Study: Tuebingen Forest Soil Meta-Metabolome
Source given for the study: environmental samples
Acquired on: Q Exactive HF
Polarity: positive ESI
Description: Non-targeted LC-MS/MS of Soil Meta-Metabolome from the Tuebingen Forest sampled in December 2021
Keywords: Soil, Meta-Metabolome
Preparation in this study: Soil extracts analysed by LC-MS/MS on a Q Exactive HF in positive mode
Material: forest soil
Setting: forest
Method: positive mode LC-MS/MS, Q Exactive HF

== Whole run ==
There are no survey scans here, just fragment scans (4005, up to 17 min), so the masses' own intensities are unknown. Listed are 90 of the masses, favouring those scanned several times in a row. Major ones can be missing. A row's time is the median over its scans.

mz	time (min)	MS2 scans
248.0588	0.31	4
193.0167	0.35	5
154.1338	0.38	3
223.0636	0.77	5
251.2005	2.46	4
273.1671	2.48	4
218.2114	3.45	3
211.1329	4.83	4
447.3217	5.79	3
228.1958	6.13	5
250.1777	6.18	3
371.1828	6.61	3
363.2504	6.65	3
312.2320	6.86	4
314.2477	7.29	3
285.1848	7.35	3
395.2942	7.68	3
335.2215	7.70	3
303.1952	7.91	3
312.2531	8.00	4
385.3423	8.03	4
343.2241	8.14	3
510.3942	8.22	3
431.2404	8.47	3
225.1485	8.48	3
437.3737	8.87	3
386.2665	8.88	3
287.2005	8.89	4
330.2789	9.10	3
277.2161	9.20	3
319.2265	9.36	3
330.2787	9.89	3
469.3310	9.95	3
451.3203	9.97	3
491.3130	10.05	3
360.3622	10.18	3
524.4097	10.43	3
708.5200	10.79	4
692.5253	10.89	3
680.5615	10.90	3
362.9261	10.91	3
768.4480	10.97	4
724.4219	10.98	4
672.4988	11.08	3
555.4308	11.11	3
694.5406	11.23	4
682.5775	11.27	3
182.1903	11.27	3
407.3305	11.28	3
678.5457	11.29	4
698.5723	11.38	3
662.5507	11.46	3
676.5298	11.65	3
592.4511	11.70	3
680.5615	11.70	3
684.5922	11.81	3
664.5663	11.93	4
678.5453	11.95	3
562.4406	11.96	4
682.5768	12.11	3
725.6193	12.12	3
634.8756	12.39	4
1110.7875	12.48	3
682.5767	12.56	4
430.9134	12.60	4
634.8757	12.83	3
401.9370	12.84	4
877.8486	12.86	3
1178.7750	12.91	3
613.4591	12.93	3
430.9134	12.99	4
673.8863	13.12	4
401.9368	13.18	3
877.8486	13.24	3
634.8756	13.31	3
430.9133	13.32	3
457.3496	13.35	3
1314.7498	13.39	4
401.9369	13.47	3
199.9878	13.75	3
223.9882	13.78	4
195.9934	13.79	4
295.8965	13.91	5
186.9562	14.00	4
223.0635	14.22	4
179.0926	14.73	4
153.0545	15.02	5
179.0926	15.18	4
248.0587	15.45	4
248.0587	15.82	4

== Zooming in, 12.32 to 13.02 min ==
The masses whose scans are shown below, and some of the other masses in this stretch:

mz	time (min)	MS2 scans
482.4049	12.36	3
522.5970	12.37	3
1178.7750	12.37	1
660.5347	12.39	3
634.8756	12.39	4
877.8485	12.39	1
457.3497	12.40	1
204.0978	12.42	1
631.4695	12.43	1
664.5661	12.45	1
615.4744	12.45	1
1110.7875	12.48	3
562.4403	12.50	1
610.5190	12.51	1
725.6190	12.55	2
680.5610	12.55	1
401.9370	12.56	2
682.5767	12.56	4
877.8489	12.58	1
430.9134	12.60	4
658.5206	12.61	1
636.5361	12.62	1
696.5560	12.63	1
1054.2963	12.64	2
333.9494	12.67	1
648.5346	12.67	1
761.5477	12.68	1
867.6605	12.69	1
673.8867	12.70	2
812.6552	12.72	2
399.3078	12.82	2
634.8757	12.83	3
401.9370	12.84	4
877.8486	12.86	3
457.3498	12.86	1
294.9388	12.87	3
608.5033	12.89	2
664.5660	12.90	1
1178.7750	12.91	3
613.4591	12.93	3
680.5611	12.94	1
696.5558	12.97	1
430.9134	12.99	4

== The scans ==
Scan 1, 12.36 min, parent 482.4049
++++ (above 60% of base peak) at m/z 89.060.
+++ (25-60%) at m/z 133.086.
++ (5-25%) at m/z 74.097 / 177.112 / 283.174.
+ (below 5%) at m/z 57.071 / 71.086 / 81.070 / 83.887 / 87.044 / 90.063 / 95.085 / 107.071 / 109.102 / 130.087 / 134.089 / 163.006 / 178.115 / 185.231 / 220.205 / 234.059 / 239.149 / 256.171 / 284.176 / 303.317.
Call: C25H56NO7+; most likely C25H52O7 as [M+NH4]+. No structure assigned. (p = 0.90). Class: Organooxygen compounds.
Possible structures for C25H52O7 [M+NH4]+ (probability): CCCCCCCCCCCCCOCCOCCOCCOCCOCCOCCO 0.28 | CCCCCCCCCCCC(C)OCCOCCOCCOCCOCCOCCO (in silico) 0.06 | something else 0.66

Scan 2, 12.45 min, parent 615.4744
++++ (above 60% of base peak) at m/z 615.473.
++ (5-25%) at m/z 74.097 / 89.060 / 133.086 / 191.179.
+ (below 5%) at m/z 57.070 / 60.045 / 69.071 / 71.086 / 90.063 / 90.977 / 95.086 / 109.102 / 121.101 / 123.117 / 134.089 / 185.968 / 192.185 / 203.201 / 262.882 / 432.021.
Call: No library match. No confident formula. By mass alone: 123.117 C9H15+, 109.102 C8H13+, 95.086 C7H11+, 89.060 C4H9O2+, 74.097 C4H12N+, 60.045 C2H6NO+, 57.070 C4H9+. Commonly read as 89.060 (polyethylene glycol unit), though other structures fit.

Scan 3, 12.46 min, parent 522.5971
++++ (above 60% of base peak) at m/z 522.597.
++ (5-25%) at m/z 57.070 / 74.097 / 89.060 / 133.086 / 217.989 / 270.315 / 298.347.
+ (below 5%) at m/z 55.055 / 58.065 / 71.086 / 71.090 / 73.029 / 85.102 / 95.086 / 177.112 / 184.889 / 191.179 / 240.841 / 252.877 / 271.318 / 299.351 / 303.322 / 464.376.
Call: Ion formula C36H76N+; adduct and structure open. (p = 0.98). Class: Organonitrogen compounds.
Possible structures for C36H76N [M]+ (probability): hexadecyl-dimethyl-octadecylazanium, CCCCCCCCCCCCCCCCCC[N+](C)(C)CCCCCCCCCCCCCCCC 0.07 | diethyl(dihexadecyl)azanium, CCCCCCCCCCCCCCCC[N+](CC)(CC)CCCCCCCCCCCCCCCC 0.04 | something else 0.89
Peak assignments: 55.055: C4H7+ | 57.070: C4H9+ | 58.065: C3H8N+ | 71.086: C5H11+ | 74.097: C4H12N+ | 85.102: C6H13+ | 270.315: C18H40N+ | 298.347: C20H44N+ | 522.597: C36H76N+ precursor

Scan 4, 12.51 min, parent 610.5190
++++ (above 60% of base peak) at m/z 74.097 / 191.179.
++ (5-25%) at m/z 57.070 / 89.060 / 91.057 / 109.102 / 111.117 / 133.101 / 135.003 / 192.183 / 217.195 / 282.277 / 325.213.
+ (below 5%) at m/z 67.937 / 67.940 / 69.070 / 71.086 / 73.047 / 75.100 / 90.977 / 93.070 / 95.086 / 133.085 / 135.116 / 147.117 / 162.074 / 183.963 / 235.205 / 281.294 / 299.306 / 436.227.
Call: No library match. Ranked ion formulas (unconfirmed): C40H68NO3+ 0.79. Under C40H68NO3+: peaks explained: 217.195 C16H25+, 191.179 C14H23+, 111.117 C8H15+, 109.102 C8H13+, 95.086 C7H11+, 74.097 C4H12N+, 57.070 C4H9+.

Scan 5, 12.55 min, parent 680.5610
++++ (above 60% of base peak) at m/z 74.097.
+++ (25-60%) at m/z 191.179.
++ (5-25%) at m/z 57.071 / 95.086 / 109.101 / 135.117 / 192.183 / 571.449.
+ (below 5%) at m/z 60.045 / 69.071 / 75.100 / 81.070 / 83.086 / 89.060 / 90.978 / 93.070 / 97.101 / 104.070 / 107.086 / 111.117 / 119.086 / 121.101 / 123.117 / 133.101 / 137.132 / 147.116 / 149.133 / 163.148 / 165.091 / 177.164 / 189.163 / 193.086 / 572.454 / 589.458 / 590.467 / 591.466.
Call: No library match. No confident formula. By mass alone: 109.101 C8H13+, 95.086 C7H11+.

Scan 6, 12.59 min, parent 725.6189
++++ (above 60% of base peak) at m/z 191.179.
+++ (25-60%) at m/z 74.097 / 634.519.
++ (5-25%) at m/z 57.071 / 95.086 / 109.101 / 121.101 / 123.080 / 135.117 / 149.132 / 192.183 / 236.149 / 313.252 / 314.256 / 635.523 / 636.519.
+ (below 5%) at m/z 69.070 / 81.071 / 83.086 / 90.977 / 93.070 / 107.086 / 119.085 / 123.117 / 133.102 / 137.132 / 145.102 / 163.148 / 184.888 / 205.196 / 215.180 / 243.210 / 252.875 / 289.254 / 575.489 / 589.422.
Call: Tentative composition C46H81N2O4+. This ion alone may not settle the call. (p = 0.69).
Peak assignments: 57.071: C4H9+ | 69.070: C5H9+ | 74.097: C4H12N+ | 95.086: C7H11+ | 109.101: C8H13+ | 123.080: C8H11O+ | 149.132: C11H17+ | 191.179: C14H23+ | 205.196: C15H25+ | 313.252: C22H33O+

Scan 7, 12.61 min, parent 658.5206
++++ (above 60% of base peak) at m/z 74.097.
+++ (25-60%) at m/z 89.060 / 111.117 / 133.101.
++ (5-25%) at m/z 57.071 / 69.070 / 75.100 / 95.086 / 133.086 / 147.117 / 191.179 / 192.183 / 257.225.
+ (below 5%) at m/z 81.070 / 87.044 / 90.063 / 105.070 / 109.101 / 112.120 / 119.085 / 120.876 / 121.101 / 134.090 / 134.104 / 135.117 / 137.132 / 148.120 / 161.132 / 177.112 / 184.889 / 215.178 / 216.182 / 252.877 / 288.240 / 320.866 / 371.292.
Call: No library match. No confident formula. By mass alone: 147.117 C11H15+, 111.117 C8H15+, 95.086 C7H11+, 89.060 C4H9O2+, 74.097 C4H12N+, 69.070 C5H9+. Commonly read as 89.060 (polyethylene glycol unit), though other structures fit.

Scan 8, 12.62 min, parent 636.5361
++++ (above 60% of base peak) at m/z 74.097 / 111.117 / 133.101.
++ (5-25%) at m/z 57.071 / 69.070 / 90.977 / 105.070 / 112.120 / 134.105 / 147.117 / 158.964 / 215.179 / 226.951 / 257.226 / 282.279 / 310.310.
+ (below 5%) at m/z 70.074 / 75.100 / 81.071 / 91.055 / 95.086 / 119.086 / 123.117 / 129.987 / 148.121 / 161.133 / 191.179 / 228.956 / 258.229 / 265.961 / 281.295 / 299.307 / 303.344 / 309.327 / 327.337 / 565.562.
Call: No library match. No confident formula. By mass alone: 147.117 C11H15+, 111.117 C8H15+, 105.070 C8H9+.

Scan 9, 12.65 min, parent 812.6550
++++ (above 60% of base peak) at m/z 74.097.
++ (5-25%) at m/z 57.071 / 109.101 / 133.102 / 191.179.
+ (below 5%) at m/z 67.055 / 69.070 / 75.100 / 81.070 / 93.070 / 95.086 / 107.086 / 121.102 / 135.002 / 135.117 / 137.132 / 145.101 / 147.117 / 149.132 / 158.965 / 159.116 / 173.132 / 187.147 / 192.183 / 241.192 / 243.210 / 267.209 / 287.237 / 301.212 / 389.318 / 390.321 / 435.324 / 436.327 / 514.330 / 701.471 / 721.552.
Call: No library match. No confident formula. By mass alone: 109.101 C8H13+.

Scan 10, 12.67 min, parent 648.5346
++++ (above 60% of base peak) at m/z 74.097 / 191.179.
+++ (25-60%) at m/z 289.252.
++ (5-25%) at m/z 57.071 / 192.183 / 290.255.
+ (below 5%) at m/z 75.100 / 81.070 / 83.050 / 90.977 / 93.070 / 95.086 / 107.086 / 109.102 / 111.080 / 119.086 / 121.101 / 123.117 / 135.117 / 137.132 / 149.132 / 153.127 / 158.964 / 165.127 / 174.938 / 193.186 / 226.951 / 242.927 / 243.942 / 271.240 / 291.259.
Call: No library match. Ranked ion formulas (unconfirmed): C43H70NO3+ 0.74. Under C43H70NO3+: assigned ions: 289.252 C20H33O+, 191.179 C14H23+, 95.086 C7H11+, 74.097 C4H12N+, 57.071 C4H9+.

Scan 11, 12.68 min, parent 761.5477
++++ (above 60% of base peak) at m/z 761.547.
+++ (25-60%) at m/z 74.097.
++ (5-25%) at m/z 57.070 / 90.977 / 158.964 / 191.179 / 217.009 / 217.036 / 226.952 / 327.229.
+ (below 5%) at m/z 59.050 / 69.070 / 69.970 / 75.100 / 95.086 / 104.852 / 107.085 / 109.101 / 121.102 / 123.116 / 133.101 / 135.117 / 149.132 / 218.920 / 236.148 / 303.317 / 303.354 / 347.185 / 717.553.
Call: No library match. No confident formula. By mass alone: 149.132 C11H17+, 74.097 C4H12N+, 69.070 C5H9+.

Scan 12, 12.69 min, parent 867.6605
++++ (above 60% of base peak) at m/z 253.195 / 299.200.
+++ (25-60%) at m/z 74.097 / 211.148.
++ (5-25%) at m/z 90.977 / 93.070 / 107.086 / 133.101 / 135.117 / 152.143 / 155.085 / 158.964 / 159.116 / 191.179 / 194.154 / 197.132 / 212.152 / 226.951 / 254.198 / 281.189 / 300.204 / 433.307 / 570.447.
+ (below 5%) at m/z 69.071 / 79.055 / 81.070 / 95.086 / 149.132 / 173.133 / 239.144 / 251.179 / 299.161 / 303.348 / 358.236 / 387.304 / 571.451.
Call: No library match. No confident formula. By mass alone: 155.085 C12H11+, 152.143 C10H18N+, 107.086 C8H11+, 93.070 C7H9+, 74.097 C4H12N+.

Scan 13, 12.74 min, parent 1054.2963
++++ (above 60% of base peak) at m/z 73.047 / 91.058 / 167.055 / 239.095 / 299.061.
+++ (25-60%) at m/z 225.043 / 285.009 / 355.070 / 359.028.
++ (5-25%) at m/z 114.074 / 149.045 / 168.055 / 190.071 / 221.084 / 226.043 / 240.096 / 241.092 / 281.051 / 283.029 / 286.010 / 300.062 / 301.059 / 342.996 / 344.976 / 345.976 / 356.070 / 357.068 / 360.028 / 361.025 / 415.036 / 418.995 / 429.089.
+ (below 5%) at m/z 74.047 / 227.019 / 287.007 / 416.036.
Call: Likely siloxane background ion. (p = 0.95)

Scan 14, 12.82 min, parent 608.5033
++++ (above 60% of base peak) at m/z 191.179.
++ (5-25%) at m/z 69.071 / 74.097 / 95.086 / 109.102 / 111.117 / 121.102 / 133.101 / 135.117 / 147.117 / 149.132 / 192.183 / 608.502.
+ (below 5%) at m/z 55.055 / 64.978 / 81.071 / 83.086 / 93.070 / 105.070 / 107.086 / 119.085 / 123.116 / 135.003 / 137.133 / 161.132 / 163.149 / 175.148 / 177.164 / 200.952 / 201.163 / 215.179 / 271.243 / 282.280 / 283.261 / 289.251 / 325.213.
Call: C40H66NO3+; most likely C40H62O3 as [M+NH4]+. No structure assigned. (p = 0.79).
Peak assignments: 69.071: C5H9+ | 81.071: C6H9+ | 95.086: C7H11+ | 107.086: C8H11+ | 109.102: C8H13+ | 111.117: C8H15+ | 137.133: C10H17+ | 147.117: C11H15+ | 149.132: C11H17+ | 191.179: C14H23+ | 608.502: C40H66NO3+ precursor

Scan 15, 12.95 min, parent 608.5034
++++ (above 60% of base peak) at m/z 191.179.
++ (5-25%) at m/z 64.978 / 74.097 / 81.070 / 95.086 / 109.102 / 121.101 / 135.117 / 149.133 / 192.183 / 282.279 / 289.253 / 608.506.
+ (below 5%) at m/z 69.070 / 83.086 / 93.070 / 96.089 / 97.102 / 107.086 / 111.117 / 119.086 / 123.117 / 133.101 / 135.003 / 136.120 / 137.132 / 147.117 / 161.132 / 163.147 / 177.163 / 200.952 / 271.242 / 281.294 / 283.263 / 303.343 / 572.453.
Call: C40H66NO3+; most likely C40H62O3 as [M+NH4]+. No structure assigned. (p = 0.78).
Peak assignments: 69.070: C5H9+ | 81.070: C6H9+ | 95.086: C7H11+ | 107.086: C8H11+ | 109.102: C8H13+ | 119.086: C9H11+ | 149.133: C11H17+ | 163.147: C12H19+ | 191.179: C14H23+ | 282.279: C18H36NO+ | 283.263: C18H35O2+ | 289.253: C20H33O+ | 608.506: C40H66NO3+ precursor

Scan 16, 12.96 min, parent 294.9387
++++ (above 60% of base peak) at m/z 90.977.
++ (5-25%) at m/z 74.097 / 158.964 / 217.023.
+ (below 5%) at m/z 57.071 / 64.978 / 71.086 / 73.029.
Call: Likely salt cluster ion. (p = 0.80)

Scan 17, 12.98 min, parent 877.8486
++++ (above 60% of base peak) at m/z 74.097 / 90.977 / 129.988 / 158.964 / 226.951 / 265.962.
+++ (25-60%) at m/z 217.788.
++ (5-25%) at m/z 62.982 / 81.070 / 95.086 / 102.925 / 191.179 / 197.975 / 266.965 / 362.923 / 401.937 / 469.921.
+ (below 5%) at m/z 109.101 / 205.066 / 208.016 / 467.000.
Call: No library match. No confident formula. By mass alone: 95.086 C7H11+, 81.070 C6H9+.

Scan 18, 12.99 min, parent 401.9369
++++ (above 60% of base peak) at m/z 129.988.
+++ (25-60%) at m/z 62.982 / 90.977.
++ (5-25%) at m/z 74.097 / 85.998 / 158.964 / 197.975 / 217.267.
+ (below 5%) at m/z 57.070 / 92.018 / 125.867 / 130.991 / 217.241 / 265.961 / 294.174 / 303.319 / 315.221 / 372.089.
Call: Likely inorganic or metal-containing ion. (p = 0.80)

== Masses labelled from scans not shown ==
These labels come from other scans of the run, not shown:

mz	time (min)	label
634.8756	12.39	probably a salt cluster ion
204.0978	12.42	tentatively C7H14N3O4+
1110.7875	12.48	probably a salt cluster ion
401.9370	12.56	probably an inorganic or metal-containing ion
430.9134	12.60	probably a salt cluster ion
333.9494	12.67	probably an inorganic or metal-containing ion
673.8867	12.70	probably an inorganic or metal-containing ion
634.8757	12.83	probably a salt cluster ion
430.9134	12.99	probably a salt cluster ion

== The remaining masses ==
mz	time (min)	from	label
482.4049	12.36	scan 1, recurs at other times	probably C25H52O7 [M+NH4]+ (perhaps background, or a peak's tail)
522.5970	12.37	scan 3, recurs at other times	C36H76N+ (perhaps background, or a peak's tail)
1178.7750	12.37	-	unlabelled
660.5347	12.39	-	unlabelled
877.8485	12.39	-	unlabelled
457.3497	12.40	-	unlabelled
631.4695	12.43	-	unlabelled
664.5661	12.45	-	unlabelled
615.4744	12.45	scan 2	unlabelled
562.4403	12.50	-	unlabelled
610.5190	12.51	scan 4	unlabelled
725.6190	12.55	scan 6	tentatively C46H81N2O4+
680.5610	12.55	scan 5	unlabelled
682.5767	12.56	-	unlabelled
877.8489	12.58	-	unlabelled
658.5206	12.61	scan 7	unlabelled
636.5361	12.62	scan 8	unlabelled
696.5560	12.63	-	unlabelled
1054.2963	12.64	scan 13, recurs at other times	probably a siloxane background ion (perhaps background, or a peak's tail)
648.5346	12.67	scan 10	unlabelled
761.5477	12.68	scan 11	unlabelled
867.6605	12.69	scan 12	unlabelled
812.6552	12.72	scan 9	unlabelled
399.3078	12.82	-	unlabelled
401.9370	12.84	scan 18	probably an inorganic or metal-containing ion
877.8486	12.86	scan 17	unlabelled
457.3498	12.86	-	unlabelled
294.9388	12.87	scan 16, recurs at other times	probably a salt cluster ion (perhaps background, or a peak's tail)
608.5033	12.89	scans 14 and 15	probably C40H62O3 [M+NH4]+
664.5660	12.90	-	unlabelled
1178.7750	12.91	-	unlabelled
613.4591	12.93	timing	probably [M+Na]+ of the molecule that gives 608.5033 (C40H62O3)
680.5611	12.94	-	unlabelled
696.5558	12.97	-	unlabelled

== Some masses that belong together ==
- At 12.89 min, 2 masses probably come from one molecule, C40H62O3: 608.5033 [M+NH4]+ and 613.4591 [M+Na]+.